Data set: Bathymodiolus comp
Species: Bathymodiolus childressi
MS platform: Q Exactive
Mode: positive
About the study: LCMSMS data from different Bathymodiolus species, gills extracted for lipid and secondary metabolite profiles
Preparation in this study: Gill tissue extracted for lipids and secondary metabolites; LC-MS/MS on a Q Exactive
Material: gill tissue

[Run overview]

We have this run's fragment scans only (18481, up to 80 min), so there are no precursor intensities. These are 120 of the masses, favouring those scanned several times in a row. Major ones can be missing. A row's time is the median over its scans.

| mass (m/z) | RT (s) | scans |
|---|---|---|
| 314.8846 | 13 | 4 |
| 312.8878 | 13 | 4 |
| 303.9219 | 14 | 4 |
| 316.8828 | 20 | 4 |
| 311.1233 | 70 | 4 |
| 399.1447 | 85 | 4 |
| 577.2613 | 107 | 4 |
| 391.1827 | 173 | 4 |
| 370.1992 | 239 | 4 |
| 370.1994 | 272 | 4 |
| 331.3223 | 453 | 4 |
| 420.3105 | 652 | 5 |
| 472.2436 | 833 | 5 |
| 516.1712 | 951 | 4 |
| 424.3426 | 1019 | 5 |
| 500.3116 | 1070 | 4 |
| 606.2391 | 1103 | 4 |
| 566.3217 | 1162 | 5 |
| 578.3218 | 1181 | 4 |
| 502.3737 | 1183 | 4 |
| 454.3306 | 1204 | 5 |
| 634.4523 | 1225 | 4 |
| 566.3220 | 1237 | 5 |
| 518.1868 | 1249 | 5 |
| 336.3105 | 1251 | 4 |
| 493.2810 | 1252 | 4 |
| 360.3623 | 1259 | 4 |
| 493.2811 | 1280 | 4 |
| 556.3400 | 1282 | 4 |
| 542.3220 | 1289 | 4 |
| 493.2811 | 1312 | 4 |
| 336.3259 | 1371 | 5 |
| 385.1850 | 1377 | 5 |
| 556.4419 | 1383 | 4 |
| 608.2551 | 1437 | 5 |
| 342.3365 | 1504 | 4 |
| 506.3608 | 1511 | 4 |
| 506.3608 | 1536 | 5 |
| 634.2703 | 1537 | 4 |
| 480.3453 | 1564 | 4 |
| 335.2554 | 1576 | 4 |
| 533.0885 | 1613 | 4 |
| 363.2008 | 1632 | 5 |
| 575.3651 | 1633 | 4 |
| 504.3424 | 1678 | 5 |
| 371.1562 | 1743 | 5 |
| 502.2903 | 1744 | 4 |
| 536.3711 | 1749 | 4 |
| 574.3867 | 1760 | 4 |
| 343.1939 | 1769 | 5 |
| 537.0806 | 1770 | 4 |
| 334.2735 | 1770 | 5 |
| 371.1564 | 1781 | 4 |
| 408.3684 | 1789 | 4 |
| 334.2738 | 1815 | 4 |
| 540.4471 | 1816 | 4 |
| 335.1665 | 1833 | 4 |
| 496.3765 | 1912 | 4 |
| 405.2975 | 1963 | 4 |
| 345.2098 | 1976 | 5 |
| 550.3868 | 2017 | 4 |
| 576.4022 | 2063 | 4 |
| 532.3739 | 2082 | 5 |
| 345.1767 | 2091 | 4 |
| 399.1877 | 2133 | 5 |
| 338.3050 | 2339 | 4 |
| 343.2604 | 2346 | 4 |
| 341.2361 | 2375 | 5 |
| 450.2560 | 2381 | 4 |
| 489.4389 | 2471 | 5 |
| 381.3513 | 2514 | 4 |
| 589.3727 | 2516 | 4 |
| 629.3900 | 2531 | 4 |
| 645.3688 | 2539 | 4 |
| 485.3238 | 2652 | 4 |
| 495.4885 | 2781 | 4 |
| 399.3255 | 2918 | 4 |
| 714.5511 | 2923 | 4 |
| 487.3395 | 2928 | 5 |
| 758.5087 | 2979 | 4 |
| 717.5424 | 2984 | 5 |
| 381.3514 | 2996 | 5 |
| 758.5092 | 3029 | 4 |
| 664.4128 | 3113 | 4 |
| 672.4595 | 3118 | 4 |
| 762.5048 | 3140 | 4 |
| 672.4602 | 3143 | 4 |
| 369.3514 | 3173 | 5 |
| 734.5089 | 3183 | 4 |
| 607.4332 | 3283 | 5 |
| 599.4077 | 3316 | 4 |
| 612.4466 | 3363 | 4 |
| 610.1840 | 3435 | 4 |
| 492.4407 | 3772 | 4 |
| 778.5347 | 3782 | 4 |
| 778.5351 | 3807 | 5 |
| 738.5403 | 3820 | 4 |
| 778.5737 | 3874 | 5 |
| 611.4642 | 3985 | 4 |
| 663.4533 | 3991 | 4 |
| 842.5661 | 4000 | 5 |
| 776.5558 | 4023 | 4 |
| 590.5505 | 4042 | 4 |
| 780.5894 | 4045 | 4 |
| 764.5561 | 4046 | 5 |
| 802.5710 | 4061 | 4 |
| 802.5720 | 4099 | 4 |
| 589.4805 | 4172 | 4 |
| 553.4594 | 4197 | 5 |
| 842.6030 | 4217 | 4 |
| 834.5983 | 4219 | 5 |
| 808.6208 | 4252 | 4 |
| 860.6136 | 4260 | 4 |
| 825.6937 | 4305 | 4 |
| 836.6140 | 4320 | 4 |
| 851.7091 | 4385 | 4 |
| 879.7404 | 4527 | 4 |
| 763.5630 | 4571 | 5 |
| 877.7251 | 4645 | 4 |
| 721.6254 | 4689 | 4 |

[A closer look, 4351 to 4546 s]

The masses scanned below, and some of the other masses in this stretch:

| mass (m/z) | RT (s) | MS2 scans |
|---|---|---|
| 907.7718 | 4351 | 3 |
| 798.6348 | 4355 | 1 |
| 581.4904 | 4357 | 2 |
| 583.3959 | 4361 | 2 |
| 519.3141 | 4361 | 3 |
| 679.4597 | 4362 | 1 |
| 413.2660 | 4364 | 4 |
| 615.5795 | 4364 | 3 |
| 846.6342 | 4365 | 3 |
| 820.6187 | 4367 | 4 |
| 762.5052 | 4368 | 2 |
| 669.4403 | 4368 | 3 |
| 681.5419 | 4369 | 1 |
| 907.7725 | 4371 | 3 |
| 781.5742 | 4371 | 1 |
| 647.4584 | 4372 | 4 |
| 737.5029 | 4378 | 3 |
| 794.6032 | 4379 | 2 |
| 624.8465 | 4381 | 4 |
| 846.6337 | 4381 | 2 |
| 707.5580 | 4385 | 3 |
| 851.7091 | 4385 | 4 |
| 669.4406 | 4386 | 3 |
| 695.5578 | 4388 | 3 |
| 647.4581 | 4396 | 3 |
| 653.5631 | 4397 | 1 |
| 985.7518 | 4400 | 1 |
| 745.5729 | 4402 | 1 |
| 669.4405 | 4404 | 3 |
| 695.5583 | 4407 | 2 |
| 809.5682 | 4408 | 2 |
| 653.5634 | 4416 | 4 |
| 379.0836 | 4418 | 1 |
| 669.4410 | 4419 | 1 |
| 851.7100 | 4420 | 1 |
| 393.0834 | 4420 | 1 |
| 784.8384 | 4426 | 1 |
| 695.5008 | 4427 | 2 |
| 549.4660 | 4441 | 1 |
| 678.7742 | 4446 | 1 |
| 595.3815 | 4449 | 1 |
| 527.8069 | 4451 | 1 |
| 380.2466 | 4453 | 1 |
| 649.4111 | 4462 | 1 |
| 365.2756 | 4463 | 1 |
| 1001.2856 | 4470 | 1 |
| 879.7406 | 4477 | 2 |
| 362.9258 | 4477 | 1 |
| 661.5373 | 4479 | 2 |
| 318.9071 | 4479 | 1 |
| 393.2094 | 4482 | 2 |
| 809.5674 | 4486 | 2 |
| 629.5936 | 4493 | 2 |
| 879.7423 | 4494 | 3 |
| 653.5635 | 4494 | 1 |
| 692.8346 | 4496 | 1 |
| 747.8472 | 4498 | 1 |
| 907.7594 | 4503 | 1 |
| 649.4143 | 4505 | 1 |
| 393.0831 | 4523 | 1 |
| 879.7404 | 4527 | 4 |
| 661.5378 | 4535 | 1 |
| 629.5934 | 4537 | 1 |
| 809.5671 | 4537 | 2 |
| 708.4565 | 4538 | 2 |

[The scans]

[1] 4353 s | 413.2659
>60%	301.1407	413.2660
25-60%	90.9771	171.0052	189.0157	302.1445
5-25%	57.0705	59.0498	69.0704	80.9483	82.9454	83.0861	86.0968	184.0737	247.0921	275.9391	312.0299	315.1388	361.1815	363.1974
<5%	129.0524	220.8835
Small ions: 86.0968 C5H12N+, 83.0861 C6H11+, 69.0704 C5H9+, 59.0498 C3H7O+, 57.0705 C4H9+.

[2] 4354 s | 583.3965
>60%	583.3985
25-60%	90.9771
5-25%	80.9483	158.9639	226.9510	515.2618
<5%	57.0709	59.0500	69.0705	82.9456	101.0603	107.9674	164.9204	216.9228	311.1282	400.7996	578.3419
Small ions: 101.0603 C5H9O2+, 69.0705 C5H9+.

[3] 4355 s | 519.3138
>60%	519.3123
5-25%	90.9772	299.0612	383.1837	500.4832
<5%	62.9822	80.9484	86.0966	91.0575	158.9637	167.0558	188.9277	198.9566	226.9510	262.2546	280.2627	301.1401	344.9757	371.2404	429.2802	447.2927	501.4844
Small ions: 86.0966 C5H12N+. Often a marker: 86.0966 (leucine or isoleucine immonium); isomers are possible.

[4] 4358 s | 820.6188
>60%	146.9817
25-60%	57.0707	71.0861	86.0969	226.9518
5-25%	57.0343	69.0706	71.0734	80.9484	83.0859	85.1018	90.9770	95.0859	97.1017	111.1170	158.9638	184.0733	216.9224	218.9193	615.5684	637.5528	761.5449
Tentatively the lipid PC O-38:3 (C46H88NO7P, [M+Na]+).
Annotated peaks: 146.9817 C2H5NaO4P+; 111.1170 C8H15+; 97.1017 C7H13+; 95.0859 C7H11+; 86.0969 C5H12N+; 85.1018 C6H13+; 83.0859 C6H11+; 71.0861 C5H11+; 69.0706 C5H9+; 57.0707 C4H9+; 57.0343 C3H5O+

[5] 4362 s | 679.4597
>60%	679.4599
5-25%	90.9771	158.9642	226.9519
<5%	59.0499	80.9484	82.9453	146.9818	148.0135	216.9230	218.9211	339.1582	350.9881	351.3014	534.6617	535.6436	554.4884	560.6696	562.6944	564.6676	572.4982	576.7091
Small ions: 59.0499 C3H7O+.

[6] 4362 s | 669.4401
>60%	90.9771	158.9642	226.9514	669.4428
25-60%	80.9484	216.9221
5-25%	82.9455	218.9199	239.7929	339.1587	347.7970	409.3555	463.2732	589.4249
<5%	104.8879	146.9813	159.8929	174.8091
Ion formula C42H63NaO3P+; adduct and structure open. This ion alone may not settle the call. Much of the strong signal is not assigned to this ion.

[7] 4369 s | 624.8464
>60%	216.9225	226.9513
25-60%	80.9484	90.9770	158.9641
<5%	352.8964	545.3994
Reads as inorganic or metal-containing ion.

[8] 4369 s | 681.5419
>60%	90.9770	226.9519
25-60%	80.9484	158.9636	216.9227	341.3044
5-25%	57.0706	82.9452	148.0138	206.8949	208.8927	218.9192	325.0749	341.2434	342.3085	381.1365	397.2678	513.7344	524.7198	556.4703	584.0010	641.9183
Reads as inorganic or metal-containing ion.

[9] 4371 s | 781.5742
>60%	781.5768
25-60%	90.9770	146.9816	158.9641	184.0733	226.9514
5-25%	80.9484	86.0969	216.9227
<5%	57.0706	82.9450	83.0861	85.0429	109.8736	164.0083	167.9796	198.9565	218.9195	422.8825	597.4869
Small ions: 86.0969 C5H12N+, 57.0706 C4H9+.

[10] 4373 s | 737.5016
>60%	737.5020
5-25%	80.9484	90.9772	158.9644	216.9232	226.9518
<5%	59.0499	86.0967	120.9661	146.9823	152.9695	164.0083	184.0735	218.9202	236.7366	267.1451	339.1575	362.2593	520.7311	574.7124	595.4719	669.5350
Small ions: 86.0967 C5H12N+.

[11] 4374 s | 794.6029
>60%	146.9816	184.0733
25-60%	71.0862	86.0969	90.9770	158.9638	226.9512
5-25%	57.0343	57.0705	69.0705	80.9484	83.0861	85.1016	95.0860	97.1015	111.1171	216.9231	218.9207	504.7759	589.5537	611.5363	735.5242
Small ions: 111.1171 C8H15+, 97.1015 C7H13+, 95.0860 C7H11+, 86.0969 C5H12N+, 85.1016 C6H13+, 83.0861 C6H11+, 71.0862 C5H11+, 69.0705 C5H9+, 57.0705 C4H9+.

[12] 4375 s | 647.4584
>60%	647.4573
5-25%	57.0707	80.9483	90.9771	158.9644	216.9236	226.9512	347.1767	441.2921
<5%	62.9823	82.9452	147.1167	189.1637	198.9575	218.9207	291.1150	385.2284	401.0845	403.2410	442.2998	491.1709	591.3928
C42H64O3P+; most likely C42H63O3P as [M+H]+. No structure assigned.

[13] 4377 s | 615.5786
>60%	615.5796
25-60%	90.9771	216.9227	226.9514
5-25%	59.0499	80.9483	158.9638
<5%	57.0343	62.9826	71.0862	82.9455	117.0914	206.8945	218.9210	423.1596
Reads as inorganic or metal-containing ion.

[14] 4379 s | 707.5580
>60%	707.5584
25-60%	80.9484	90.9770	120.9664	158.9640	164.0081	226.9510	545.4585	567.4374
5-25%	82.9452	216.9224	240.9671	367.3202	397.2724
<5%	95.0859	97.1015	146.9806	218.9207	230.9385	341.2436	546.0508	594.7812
Small ions: 97.1015 C7H13+, 95.0859 C7H11+.

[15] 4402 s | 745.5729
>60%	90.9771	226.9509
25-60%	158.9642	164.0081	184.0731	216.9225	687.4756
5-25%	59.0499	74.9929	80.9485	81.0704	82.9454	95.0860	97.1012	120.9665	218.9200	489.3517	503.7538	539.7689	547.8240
Small ions: 97.1012 C7H13+, 95.0860 C7H11+, 81.0704 C6H9+, 59.0499 C3H7O+.

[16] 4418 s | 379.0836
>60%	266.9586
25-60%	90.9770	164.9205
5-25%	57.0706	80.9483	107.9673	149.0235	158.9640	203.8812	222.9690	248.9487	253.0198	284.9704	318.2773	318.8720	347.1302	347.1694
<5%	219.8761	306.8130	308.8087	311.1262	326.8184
Probably not a sample metabolite as such: iron adduct ion, FeC9H27N2O8S+.

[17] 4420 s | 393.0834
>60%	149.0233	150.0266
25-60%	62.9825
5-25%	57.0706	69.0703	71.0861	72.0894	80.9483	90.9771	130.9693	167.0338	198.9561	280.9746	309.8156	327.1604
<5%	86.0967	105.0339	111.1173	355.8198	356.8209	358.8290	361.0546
Small ions: 71.0861 C5H11+, 69.0703 C5H9+, 57.0706 C4H9+.

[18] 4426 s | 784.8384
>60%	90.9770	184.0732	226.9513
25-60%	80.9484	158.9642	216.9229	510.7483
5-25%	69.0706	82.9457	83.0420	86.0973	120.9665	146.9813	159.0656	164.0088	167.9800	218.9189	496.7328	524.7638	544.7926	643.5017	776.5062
Small ions: 159.0656 C7H11O4+, 69.0706 C5H9+.

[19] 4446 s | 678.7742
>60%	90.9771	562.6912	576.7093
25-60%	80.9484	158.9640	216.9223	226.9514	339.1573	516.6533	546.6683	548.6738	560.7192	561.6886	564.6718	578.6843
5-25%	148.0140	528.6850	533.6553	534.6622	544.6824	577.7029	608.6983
Reads as inorganic or metal-containing ion.

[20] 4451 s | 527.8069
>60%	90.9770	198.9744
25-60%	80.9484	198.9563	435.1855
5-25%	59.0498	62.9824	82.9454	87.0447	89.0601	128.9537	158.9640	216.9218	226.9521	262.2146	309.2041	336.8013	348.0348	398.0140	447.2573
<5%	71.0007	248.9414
Small ions: 89.0601 C4H9O2+, 87.0447 C4H7O2+, 59.0498 C3H7O+.

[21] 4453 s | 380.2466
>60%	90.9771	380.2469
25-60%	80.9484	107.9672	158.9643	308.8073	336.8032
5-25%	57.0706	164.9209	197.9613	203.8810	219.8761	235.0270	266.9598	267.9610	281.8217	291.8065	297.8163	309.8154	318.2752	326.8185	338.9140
Small ions: 57.0706 C4H9+.

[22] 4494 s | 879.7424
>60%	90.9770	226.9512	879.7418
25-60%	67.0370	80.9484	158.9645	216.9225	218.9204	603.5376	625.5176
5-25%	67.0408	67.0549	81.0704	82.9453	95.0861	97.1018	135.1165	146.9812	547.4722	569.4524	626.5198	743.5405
Ion formula C55H100NaO6+; adduct and structure open. Much of the strong signal is not assigned to this ion.

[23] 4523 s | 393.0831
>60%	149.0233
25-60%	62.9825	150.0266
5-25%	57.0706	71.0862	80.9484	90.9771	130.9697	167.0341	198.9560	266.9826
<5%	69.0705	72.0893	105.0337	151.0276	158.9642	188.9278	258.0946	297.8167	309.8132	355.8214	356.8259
Small ions: 71.0862 C5H11+, 57.0706 C4H9+.

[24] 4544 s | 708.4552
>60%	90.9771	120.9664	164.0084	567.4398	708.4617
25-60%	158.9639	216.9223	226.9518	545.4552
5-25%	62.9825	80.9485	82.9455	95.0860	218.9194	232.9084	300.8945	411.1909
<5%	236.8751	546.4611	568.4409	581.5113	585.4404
C37H68NNaO8P+; most likely C37H68NO8P as [M+Na]+. No structure assigned.

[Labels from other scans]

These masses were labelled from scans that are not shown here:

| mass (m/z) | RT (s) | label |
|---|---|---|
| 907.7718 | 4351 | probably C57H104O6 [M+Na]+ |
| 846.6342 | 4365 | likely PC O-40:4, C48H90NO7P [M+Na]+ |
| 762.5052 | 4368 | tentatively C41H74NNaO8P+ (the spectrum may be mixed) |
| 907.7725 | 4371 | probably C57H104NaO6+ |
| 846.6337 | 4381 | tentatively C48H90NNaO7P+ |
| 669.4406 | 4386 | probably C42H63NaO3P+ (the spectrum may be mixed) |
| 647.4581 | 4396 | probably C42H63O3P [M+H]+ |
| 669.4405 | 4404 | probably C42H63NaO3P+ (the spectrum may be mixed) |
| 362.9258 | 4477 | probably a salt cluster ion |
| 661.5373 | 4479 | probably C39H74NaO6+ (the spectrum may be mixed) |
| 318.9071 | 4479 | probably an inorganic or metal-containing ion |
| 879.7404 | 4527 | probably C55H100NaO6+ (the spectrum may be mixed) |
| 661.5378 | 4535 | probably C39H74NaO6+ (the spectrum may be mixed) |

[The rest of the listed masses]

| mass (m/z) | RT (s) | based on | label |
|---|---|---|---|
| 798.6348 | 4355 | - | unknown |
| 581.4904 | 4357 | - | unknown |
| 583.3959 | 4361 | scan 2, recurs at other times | unknown (perhaps background, or a peak's tail) |
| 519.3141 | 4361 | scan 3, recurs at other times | unknown (perhaps background, or a peak's tail) |
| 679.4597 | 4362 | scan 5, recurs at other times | unknown (perhaps background, or a peak's tail) |
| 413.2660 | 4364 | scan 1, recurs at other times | unknown (perhaps background, or a peak's tail) |
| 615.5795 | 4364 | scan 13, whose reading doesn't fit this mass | unknown |
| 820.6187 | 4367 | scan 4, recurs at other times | tentatively PC O-38:3, C46H88NO7P [M+Na]+ (perhaps background, or a peak's tail) |
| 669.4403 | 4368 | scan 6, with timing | probably [M+Na]+ of the molecule that gives 647.4584 (C42H63O3P) |
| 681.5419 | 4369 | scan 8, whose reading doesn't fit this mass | unknown |
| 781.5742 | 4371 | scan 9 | unknown |
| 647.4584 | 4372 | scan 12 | probably C42H63O3P [M+H]+ |
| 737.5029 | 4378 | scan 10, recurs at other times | unknown (perhaps background, or a peak's tail) |
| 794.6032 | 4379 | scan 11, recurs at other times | unknown (perhaps background, or a peak's tail) |
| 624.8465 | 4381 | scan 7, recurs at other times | probably an inorganic or metal-containing ion (perhaps background, or a peak's tail) |
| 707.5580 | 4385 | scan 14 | unknown |
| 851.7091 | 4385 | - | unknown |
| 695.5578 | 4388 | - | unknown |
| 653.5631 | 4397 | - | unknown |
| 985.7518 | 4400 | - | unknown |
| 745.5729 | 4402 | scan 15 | unknown |
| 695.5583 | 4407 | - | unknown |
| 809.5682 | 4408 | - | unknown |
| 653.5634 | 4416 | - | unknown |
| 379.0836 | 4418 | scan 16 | probably an iron adduct ion |
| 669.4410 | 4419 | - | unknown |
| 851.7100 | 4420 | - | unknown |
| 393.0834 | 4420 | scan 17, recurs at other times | unknown (perhaps background, or a peak's tail) |
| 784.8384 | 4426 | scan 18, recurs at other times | unknown (perhaps background, or a peak's tail) |
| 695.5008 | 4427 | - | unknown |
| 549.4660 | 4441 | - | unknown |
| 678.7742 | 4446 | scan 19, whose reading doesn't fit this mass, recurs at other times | unknown (perhaps background, or a peak's tail) |
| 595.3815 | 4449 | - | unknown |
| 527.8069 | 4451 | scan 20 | unknown |
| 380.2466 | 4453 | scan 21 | unknown |
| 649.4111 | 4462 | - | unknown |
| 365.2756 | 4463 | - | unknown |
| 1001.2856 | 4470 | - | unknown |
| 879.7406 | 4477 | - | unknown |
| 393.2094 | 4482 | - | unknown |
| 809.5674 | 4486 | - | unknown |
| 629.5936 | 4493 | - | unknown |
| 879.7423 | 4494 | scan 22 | probably C55H100NaO6+ (the spectrum may be mixed) |
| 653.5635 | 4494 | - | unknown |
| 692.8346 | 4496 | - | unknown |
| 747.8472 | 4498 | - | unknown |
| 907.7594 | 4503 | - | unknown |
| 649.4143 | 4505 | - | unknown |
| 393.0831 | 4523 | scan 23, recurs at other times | unknown (perhaps background, or a peak's tail) |
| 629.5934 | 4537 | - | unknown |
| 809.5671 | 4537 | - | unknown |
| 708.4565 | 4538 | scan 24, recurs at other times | probably C37H68NO8P [M+Na]+ (perhaps background, or a peak's tail) |

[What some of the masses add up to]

- At 4372 s, 2 masses probably come from one molecule, C42H63O3P: 647.4584 [M+H]+ and 669.4403 [M+Na]+.